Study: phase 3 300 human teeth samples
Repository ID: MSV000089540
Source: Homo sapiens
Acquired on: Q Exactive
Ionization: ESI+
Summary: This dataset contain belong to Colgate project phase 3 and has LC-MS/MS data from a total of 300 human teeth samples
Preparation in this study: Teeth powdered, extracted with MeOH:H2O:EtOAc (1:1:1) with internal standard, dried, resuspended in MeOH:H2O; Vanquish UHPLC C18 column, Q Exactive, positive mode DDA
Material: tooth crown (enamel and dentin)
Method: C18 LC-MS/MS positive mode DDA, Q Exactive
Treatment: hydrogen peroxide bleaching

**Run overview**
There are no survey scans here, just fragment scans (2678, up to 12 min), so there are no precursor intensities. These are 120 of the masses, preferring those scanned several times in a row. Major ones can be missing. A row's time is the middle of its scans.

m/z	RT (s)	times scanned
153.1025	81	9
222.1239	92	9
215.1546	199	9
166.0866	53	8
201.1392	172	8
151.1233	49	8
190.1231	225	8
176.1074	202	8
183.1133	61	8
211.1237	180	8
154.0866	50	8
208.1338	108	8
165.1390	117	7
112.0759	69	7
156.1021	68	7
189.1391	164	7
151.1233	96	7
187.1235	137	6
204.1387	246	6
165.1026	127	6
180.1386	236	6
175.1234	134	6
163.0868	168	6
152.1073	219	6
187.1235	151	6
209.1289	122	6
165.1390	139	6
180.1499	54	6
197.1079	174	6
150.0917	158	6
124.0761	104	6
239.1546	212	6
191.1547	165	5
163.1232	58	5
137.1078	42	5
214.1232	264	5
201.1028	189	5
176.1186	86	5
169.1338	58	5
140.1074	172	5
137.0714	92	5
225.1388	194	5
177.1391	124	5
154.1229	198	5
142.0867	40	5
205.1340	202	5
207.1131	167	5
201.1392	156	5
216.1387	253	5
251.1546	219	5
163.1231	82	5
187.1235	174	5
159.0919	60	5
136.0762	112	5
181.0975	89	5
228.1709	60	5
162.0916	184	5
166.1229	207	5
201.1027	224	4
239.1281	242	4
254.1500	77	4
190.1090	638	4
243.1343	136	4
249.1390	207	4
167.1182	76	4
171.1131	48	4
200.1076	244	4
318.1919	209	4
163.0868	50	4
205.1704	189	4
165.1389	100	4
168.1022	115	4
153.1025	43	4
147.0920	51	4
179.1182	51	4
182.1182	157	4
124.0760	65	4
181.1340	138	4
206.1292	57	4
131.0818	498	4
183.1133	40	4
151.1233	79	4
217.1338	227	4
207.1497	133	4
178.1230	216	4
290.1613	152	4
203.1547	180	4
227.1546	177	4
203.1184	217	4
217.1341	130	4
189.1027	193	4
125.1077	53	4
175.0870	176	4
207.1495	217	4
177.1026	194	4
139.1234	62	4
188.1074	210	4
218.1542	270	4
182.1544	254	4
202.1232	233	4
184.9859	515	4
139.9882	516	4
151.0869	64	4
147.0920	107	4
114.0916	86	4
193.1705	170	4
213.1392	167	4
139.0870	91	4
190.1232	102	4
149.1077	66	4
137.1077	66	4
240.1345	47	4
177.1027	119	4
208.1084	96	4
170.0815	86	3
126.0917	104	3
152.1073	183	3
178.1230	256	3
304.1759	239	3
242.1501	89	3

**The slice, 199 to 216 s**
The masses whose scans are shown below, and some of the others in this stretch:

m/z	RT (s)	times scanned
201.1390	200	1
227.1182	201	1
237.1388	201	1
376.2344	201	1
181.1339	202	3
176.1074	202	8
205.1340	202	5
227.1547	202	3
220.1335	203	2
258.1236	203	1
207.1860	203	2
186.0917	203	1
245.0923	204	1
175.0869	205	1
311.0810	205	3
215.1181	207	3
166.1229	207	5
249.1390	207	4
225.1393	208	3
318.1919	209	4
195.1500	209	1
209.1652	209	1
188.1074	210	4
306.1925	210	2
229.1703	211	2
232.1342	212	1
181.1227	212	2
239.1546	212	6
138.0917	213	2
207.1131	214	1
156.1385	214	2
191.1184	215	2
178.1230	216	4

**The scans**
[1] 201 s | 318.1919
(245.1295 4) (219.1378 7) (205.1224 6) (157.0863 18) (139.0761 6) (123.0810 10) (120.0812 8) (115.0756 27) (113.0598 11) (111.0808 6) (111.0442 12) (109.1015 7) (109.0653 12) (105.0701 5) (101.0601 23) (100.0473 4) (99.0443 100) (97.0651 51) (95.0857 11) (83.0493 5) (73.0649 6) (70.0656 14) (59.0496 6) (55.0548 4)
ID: Ion C15H28NO6+, likely [M+NH4]+ of C15H24O6; structure open. Confidence 0.87.
Structure candidates for C15H24O6 [M+NH4]+, most likely first:
  CC=COC1C(C2COC(C)(C)O2)OC2OC(C)(C)OC21 (0.11)
  none of these (0.89)
Peak formulas, by exact mass:
  219.1378: C14H19O2+
  205.1224: C13H17O2+
  157.0863: C8H13O3+
  139.0761: C8H11O2+
  123.0810: C8H11O+
  115.0756: C6H11O2+
  113.0598: C6H9O2+
  111.0808: C7H11O+
  111.0442: C6H7O2+
  109.1015: C8H13+
  109.0653: C7H9O+
  105.0701: C8H9+
  101.0601: C5H9O2+
  99.0443: C5H7O2+
  97.0651: C6H9O+
  95.0857: C7H11+
  83.0493: C5H7O+
  73.0649: C4H9O+
  59.0496: C3H7O+

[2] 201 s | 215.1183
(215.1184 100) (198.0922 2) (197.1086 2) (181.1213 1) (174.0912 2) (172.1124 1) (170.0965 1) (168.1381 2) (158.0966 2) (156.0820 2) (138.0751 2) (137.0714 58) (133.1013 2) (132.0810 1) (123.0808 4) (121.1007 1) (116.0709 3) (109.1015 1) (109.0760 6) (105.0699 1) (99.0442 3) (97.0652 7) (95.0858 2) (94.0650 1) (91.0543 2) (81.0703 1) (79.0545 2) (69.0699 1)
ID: Tentatively Butrepyrazinone, Cc1nc(Cc2ccccc2)c(=O)[nH]c1C or a related isomer (C13H14N2O, [M+H]+). Confidence 0.51.
Structure candidates for C13H14N2O [M+H]+, most likely first:
  Butrepyrazinone, Cc1nc(Cc2ccccc2)c(=O)[nH]c1C (0.39)
  5-benzyl-4,6-dimethyl-1H-pyrimidin-2-one, Cc1nc(=O)[nH]c(C)c1Cc1ccccc1 (0.04)
  none of these (0.57)
Peak formulas, by exact mass:
  215.1184: C13H15N2O+ (precursor)
  198.0922: C13H12NO+
  137.0714: C7H9N2O+
  123.0808: C8H11O+
  109.0760: C6H9N2+
  97.0652: C6H9O+
  95.0858: C7H11+

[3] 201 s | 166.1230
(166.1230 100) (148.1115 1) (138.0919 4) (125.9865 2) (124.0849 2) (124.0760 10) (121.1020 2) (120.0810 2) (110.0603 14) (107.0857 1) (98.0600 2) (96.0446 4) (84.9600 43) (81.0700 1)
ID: Tentative composition C10H16NO+.

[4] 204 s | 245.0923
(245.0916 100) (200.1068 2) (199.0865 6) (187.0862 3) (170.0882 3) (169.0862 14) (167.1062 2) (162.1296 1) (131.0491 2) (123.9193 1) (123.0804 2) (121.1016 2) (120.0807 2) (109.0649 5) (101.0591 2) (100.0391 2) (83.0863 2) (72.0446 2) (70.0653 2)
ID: The ion is C13H13N2O3+.

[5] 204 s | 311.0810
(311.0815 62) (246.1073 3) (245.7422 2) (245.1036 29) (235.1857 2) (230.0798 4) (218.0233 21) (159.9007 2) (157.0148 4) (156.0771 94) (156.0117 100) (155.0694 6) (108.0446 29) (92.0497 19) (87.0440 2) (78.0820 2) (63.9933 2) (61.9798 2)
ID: [M+H]+, C12H14N4O4S, COc1cc(NS(=O)(=O)c2ccc(N)cc2)nc(OC)n1, Sulfadimethoxine [level 2]. Class: Benzenoids > Benzene and substituted derivatives.
Peak formulas, by exact mass:
  311.0815: C12H15N4O4S+ (precursor)
  245.1036: C12H13N4O2+
  218.0233: C6H8N3O4S+
  156.0771: C6H10N3O2+
  156.0117: C6H6NO2S+
  108.0446: C6H6NO+
  92.0497: C6H6N+

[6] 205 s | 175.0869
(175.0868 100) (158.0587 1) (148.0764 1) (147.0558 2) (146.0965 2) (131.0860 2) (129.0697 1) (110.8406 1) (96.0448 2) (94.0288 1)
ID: The ion is C10H11N2O+. Confidence 0.98.
Peak formulas, by exact mass:
  175.0868: C10H11N2O+ (precursor)
  148.0764: C9H10NO+
  147.0558: C8H7N2O+
  96.0448: C5H6NO+
  94.0288: C5H4NO+

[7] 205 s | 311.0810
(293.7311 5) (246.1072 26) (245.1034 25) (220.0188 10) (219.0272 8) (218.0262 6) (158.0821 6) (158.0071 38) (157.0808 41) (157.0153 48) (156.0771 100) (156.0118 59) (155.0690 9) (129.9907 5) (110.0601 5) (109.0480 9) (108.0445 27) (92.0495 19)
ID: [M+H]+ of C12H14N4O4S, probably Sulfadimethoxine, COc1cc(NS(=O)(=O)c2ccc(N)cc2)nc(OC)n1. Confidence 0.77.
Structure candidates for C12H14N4O4S [M+H]+, most likely first:
  Sulfadimethoxine, COc1cc(NS(=O)(=O)c2ccc(N)cc2)nc(OC)n1 (0.77)
  sulphamoprine, COc1cc(OC)nc(NS(=O)(=O)c2ccc(N)cc2)n1 (0.09)
  Sulfadoxine, COc1ncnc(NS(=O)(=O)c2ccc(N)cc2)c1OC (0.05)
  none of these (0.09)
Peak formulas, by exact mass:
  245.1034: C12H13N4O2+
  220.0188: C9H6N3O2S+
  156.0771: C6H10N3O2+
  156.0118: C6H6NO2S+
  110.0601: C6H8NO+
  108.0445: C6H6NO+
  92.0495: C6H6N+

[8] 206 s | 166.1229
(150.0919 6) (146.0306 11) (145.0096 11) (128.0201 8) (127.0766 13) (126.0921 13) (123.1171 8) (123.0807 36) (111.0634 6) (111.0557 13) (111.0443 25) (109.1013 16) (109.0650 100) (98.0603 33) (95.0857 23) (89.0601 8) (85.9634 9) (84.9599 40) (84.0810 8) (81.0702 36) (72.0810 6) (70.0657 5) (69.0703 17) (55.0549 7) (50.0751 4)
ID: The ion is C10H16NO+. Confidence 0.99.
Peak formulas, by exact mass:
  150.0919: C9H12NO+
  126.0921: C7H12NO+
  123.1171: C9H15+
  123.0807: C8H11O+
  109.1013: C8H13+
  109.0650: C7H9O+
  98.0603: C5H8NO+
  95.0857: C7H11+
  84.0810: C5H10N+
  81.0702: C6H9+
  72.0810: C4H10N+
  70.0657: C4H8N+
  69.0703: C5H9+
  55.0549: C4H7+

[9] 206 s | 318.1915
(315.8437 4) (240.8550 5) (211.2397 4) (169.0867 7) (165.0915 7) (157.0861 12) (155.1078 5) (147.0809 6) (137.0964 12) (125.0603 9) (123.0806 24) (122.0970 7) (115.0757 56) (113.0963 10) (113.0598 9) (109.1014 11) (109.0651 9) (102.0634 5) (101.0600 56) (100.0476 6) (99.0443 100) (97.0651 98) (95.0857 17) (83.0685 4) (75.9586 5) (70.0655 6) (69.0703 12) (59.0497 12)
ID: The ion is C15H28NO6+. Confidence 0.98.
Peak formulas, by exact mass:
  169.0867: C9H13O3+
  165.0915: C10H13O2+
  157.0861: C8H13O3+
  155.1078: C9H15O2+
  147.0809: C10H11O+
  137.0964: C9H13O+
  125.0603: C7H9O2+
  123.0806: C8H11O+
  115.0757: C6H11O2+
  113.0963: C7H13O+
  113.0598: C6H9O2+
  109.1014: C8H13+
  109.0651: C7H9O+
  101.0600: C5H9O2+
  99.0443: C5H7O2+
  97.0651: C6H9O+
  95.0857: C7H11+
  69.0703: C5H9+
  59.0497: C3H7O+

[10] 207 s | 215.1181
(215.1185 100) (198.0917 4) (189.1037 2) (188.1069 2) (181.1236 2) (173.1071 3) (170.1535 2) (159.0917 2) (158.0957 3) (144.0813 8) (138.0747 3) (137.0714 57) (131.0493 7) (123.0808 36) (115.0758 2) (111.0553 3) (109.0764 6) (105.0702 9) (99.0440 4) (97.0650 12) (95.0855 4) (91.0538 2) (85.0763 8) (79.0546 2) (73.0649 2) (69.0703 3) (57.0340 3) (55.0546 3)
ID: The ion is C13H15N2O+. Confidence 0.97.
Peak formulas, by exact mass:
  215.1185: C13H15N2O+ (precursor)
  198.0917: C13H12NO+
  173.1071: C11H13N2+
  144.0813: C10H10N+
  137.0714: C7H9N2O+
  131.0493: C9H7O+
  123.0808: C8H11O+
  111.0553: C5H7N2O+
  109.0764: C6H9N2+
  105.0702: C8H9+
  97.0650: C6H9O+
  95.0855: C7H11+
  91.0538: C7H7+
  85.0763: C4H9N2+
  69.0703: C5H9+
  57.0340: C3H5O+
  55.0546: C4H7+

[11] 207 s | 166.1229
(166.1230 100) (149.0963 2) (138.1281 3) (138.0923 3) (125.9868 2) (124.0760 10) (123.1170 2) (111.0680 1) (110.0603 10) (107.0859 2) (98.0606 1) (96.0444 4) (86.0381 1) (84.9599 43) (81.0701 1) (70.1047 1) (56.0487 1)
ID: Tentative composition C10H16NO+.

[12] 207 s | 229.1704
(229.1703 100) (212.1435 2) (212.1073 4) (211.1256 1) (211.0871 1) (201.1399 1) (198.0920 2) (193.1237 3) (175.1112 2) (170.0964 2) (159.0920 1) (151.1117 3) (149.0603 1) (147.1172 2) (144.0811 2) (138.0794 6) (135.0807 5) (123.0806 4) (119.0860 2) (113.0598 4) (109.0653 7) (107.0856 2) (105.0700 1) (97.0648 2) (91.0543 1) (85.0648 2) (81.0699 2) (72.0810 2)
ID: Losses from the precursor: NH3 to 212.1435, C2H4 to 201.1399, C3H9N to 170.0964. Fragments with one fitting formula: 170.0964 C12H12N+, 159.0920 C10H11N2+, 147.1172 C11H15+, 144.0811 C10H10N+, 119.0860 C9H11+, 107.0856 C8H11+, 105.0700 C8H9+, 91.0543 C7H7+, 81.0699 C6H9+, 72.0810 C4H10N+. Commonly read as 159.0920 (tryptophan immonium), 91.0543 (benzyl or tropylium), though other structures fit.

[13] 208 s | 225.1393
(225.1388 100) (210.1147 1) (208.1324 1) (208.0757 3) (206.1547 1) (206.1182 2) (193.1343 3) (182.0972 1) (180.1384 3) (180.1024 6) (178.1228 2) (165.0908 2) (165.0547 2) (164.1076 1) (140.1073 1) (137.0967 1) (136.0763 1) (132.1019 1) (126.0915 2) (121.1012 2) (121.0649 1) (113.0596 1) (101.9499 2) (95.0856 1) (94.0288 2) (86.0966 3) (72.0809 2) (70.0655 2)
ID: Fragments with one fitting formula: 132.1019 C6H14NO2+, 121.1012 C9H13+, 95.0856 C7H11+, 86.0966 C5H12N+, 72.0809 C4H10N+. Commonly read as 86.0966 (leucine or isoleucine immonium), though other structures fit.

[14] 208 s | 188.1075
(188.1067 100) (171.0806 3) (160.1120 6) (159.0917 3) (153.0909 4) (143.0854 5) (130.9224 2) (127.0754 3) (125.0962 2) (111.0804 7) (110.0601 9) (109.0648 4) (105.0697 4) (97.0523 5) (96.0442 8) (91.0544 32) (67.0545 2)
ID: The ion is C12H14NO+. Confidence 0.98.
Peak formulas, by exact mass:
  188.1067: C12H14NO+ (precursor)
  171.0806: C12H11O+
  160.1120: C11H14N+
  143.0854: C11H11+
  111.0804: C7H11O+
  110.0601: C6H8NO+
  109.0648: C7H9O+
  105.0697: C8H9+
  96.0442: C5H6NO+
  91.0544: C7H7+
  67.0545: C5H7+

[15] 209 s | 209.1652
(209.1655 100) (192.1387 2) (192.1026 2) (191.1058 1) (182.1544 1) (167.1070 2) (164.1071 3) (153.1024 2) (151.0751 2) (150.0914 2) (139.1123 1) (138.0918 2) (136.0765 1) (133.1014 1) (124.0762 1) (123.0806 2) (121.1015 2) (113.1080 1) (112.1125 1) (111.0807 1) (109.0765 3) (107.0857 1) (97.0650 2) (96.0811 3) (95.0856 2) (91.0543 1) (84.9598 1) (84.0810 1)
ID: Ion C12H21N2O+, likely [M+H]+ of C12H20N2O; structure open. Confidence 0.78.
Structure candidates for C12H20N2O [M+H]+, most likely first:
  Ammodendrine, CC(=O)N1C=C(C2CCCCN2)CCC1 (0.29)
  none of these (0.71)
Peak formulas, by exact mass:
  209.1655: C12H21N2O+ (precursor)
  192.1387: C12H18NO+
  182.1544: C11H20NO+
  164.1071: C10H14NO+
  153.1024: C8H13N2O+
  150.0914: C9H12NO+
  139.1123: C9H15O+
  138.0918: C8H12NO+
  136.0765: C8H10NO+
  133.1014: C10H13+
  124.0762: C7H10NO+
  123.0806: C8H11O+
  121.1015: C9H13+
  113.1080: C6H13N2+
  112.1125: C7H14N+
  111.0807: C7H11O+
  109.0765: C6H9N2+
  107.0857: C8H11+
  97.0650: C6H9O+
  96.0811: C6H10N+
  95.0856: C7H11+
  91.0543: C7H7+
  84.0810: C5H10N+

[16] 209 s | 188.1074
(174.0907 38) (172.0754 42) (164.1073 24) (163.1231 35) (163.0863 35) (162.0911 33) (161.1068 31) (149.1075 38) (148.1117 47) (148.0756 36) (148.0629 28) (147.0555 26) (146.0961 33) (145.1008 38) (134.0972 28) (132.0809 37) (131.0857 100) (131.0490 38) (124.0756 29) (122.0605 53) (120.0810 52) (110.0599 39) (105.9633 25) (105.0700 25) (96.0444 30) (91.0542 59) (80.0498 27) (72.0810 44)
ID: Ion C12H14NO+, likely [M+H]+ of C12H13NO; structure open. Confidence 0.77.
Peak formulas, by exact mass:
  172.0754: C11H10NO+
  162.0911: C10H12NO+
  148.0756: C9H10NO+
  146.0961: C10H12N+
  145.1008: C11H13+
  134.0972: C9H12N+
  132.0809: C9H10N+
  131.0857: C10H11+
  131.0490: C9H7O+
  124.0756: C7H10NO+
  122.0605: C7H8NO+
  120.0810: C8H10N+
  110.0599: C6H8NO+
  105.0700: C8H9+
  96.0444: C5H6NO+
  91.0542: C7H7+
  80.0498: C5H6N+
  72.0810: C4H10N+

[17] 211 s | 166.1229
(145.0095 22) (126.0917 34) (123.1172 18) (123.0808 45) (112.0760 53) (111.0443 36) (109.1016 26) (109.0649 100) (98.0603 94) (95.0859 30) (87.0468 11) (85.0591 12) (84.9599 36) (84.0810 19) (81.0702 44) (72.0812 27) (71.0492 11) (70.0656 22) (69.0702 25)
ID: The ion is C10H16NO+. Confidence 0.99.
Peak formulas, by exact mass:
  126.0917: C7H12NO+
  123.1172: C9H15+
  123.0808: C8H11O+
  112.0760: C6H10NO+
  109.1016: C8H13+
  109.0649: C7H9O+
  98.0603: C5H8NO+
  95.0859: C7H11+
  84.0810: C5H10N+
  81.0702: C6H9+
  72.0812: C4H10N+
  71.0492: C4H7O+
  70.0656: C4H8N+
  69.0702: C5H9+

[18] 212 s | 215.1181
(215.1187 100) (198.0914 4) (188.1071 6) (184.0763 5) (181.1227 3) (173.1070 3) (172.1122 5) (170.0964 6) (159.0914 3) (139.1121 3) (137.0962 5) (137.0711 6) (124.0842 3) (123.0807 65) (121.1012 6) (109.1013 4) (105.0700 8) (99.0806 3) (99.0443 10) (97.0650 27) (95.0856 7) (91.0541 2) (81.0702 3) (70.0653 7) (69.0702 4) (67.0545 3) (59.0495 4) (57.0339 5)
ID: The ion is C13H15N2O+. Confidence 0.97.
Peak formulas, by exact mass:
  215.1187: C13H15N2O+ (precursor)
  198.0914: C13H12NO+
  188.1071: C12H14NO+
  184.0763: C12H10NO+
  173.1070: C11H13N2+
  172.1122: C12H14N+
  170.0964: C12H12N+
  137.0962: C9H13O+
  137.0711: C7H9N2O+
  123.0807: C8H11O+
  121.1012: C9H13+
  105.0700: C8H9+
  97.0650: C6H9O+
  95.0856: C7H11+
  81.0702: C6H9+
  70.0653: C4H8N+
  69.0702: C5H9+
  67.0545: C5H7+
  59.0495: C3H7O+
  57.0339: C3H5O+

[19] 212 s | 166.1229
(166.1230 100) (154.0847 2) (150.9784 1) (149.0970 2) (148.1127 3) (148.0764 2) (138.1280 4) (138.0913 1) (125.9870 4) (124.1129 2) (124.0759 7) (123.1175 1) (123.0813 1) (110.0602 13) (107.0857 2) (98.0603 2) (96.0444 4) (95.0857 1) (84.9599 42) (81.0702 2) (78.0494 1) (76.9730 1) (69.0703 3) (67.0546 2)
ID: Tentative composition C10H16NO+.

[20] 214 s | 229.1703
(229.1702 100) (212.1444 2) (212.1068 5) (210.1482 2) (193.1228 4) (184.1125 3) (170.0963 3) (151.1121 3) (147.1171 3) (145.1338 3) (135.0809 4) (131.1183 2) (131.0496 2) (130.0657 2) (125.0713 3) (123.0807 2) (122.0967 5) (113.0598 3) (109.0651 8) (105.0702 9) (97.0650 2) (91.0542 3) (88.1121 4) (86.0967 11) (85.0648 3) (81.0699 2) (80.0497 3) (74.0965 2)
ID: Losses from the precursor: NH3 to 212.1444, C2H7N to 184.1125, C3H9N to 170.0963. Fragments with one fitting formula: 170.0963 C12H12N+, 147.1171 C11H15+, 130.0657 C9H8N+, 122.0967 C8H12N+, 105.0702 C8H9+, 91.0542 C7H7+, 81.0699 C6H9+, 80.0497 C5H6N+. Commonly read as 130.0657 (indole methylene), 91.0542 (benzyl or tropylium), though other structures fit.

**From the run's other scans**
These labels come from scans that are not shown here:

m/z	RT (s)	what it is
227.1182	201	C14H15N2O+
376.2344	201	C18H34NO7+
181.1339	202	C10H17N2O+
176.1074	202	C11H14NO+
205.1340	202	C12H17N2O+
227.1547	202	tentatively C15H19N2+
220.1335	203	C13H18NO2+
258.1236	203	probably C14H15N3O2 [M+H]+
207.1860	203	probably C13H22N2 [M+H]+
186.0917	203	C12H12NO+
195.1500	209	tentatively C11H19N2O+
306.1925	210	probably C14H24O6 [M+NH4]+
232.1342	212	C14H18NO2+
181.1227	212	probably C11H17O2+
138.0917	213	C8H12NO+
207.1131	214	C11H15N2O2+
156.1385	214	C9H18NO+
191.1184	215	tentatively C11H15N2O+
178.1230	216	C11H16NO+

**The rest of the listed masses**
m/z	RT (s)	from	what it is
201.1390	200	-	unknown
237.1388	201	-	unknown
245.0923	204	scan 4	probably C13H13N2O3+
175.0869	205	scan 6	C10H11N2O+
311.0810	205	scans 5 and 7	putatively Sulfadimethoxine, C12H14N4O4S [M+H]+, often an added standard
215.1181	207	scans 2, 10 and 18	tentatively Butrepyrazinone or an isomer, C13H14N2O [M+H]+
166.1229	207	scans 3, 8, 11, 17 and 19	tentatively C10H16NO+
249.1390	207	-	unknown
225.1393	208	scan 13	unknown
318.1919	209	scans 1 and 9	probably C15H24O6 [M+NH4]+
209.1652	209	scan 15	probably C12H20N2O [M+H]+
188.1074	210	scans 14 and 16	probably C12H13NO [M+H]+
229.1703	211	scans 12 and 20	unknown
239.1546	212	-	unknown